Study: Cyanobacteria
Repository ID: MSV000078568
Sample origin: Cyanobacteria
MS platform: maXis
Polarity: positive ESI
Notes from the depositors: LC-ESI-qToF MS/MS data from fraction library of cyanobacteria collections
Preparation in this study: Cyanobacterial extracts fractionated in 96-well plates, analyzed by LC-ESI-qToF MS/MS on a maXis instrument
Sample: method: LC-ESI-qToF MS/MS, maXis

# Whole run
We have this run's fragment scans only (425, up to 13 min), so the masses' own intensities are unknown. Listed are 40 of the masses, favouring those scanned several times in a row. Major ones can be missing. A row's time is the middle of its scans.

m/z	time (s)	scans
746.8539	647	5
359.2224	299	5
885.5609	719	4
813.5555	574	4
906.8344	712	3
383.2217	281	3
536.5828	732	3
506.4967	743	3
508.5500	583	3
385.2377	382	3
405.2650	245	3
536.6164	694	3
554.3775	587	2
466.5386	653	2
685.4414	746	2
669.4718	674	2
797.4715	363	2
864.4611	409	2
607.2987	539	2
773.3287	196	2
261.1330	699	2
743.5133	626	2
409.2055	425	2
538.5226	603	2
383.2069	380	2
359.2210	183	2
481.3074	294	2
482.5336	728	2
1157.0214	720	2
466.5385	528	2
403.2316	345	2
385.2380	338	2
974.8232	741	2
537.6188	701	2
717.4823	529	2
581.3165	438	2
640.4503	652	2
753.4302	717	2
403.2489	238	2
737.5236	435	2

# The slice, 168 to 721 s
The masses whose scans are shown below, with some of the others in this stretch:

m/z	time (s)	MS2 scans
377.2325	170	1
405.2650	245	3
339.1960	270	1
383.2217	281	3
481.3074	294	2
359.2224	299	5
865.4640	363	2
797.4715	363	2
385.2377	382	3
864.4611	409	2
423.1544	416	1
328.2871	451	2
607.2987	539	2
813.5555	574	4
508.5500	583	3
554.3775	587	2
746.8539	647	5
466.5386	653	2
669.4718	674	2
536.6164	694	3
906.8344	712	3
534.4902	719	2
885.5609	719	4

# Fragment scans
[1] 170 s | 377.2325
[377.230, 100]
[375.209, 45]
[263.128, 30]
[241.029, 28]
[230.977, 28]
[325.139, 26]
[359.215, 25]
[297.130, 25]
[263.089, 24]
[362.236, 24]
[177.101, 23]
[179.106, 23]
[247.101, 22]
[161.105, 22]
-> Tentative composition C20H34NaO5+. Another ion of the same compound would help confirm this. Much of the strong signal is not assigned to this ion.

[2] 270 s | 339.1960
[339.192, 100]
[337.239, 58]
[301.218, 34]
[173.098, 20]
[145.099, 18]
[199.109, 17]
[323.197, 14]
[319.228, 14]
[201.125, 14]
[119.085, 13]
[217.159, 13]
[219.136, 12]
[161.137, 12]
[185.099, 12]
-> Tentative composition C20H28NaO3+. Another ion of the same compound would help confirm this.

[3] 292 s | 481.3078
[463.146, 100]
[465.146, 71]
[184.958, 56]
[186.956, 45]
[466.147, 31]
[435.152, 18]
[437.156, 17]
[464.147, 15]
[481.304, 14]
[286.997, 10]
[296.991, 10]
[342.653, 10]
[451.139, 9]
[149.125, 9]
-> Tentative composition C27H42N2NaO4+. Another ion of the same compound would help confirm this. Much of the strong signal is not assigned to this ion.

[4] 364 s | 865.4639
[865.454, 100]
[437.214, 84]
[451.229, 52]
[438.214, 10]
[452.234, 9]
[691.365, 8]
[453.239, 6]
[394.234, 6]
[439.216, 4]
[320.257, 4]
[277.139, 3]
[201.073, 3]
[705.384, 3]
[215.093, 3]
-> Tentative composition C43H70NaO16+.
Possible structures for C43H70O16 [M+Na]+ (probability):
Clavosolide C, COC1COC(OC2CC3CC(C4CC4C)OC(=O)CC4OC(CC(OC5OCC(O)C(OC)C5OC)C4C)CC(C4CC4C)OC(=O)CC(O3)C2C)C(OC)C1OC: 38%
COC1COC(OC2CC3CC(=O)OC(C4CC4C)CC4CC(OC5OCC(OC)C(OC)C5OC)C(C)C(CC(=O)OC(C5CC5C)CC(C2)O3)O4)C(OC)C1OC: 9%
clavosolide B, COC1COC(OC2CC3CC(C4CC4C)OC(=O)CC4OC(CC(OC5OCC(OC)C(OC)C5OC)C4C)CC(C4CC4C)OC(=O)CC(O3)C2C)C(O)C1OC: 6%
other: 47%
Assigned peaks:
277.139 C14H22NaO4+
865.454 C43H70NaO16+ precursor

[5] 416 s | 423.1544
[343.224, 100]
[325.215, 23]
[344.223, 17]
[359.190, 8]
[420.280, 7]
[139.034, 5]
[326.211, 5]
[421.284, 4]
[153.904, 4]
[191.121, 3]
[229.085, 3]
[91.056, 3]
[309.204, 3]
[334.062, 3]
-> Tentative composition C22H32BrO3+.
Possible structures for C22H31BrO3 [M+H]+ (probability):
9-Bromo-11beta-hydroxy-16alpha-methylpregn-4-ene-3,20-dione, CC(=O)C1C(C)CC2C3CCC4=CC(=O)CCC4(C)C3(Br)C(O)CC21C: 44%
other: 56%
Assigned peaks:
325.215 C22H29O2+
343.224 C22H31O3+

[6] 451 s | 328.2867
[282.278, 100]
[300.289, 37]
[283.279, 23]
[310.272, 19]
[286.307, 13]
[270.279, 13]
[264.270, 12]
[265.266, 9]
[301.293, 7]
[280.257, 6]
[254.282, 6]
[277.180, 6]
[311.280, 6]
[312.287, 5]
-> Ion formula C19H38NO3+; adduct and structure open.
Assigned peaks:
254.282 C17H36N+
264.270 C18H34N+
270.279 C17H36NO+
282.278 C18H36NO+
300.289 C18H38NO2+
310.272 C19H36NO2+

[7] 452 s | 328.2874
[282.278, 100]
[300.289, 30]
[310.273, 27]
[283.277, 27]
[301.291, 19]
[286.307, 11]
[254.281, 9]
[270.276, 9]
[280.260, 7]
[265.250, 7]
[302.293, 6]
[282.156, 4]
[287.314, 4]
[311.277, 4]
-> Ion formula C19H38NO3+; adduct and structure open.
Possible structures for C19H37NO3 [M+H]+ (probability):
N-[(2S)-1-hydroxy-3-oxooctadecan-2-yl]formamide, CCCCCCCCCCCCCCCC(=O)C(CO)NC=O: 6%
N-methylsphingosine, CCCCCCCCCCCCCC=CC(O)C(CO)NC=O: 4%
other: 90%
Assigned peaks:
254.281 C17H36N+
265.250 C18H33O+
270.276 C17H36NO+
280.260 C18H34NO+
282.278 C18H36NO+
300.289 C18H38NO2+
310.273 C19H36NO2+

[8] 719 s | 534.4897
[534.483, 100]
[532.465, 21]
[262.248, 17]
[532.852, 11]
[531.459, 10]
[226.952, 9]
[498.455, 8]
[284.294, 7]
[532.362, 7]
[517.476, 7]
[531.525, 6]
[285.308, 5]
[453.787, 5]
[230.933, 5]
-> Tentative composition C34H64NO3+. A better scan would help confirm this.

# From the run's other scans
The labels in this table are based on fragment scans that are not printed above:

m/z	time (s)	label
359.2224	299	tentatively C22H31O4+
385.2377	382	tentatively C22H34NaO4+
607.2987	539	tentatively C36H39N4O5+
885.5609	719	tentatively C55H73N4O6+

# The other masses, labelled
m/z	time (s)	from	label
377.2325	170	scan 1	tentatively C20H34NaO5+ (the spectrum may be mixed)
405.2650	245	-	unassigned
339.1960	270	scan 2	tentatively C20H28NaO3+
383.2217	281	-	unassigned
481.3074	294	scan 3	tentatively C27H42N2NaO4+ (the spectrum may be mixed)
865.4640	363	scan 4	tentatively C43H70NaO16+
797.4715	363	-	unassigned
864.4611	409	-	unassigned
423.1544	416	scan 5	tentatively C22H32BrO3+
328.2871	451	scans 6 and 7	C19H38NO3+
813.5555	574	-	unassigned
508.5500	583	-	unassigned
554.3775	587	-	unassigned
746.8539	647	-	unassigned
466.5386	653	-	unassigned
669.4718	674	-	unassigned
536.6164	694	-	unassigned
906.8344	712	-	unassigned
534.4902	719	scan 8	tentatively C34H64NO3+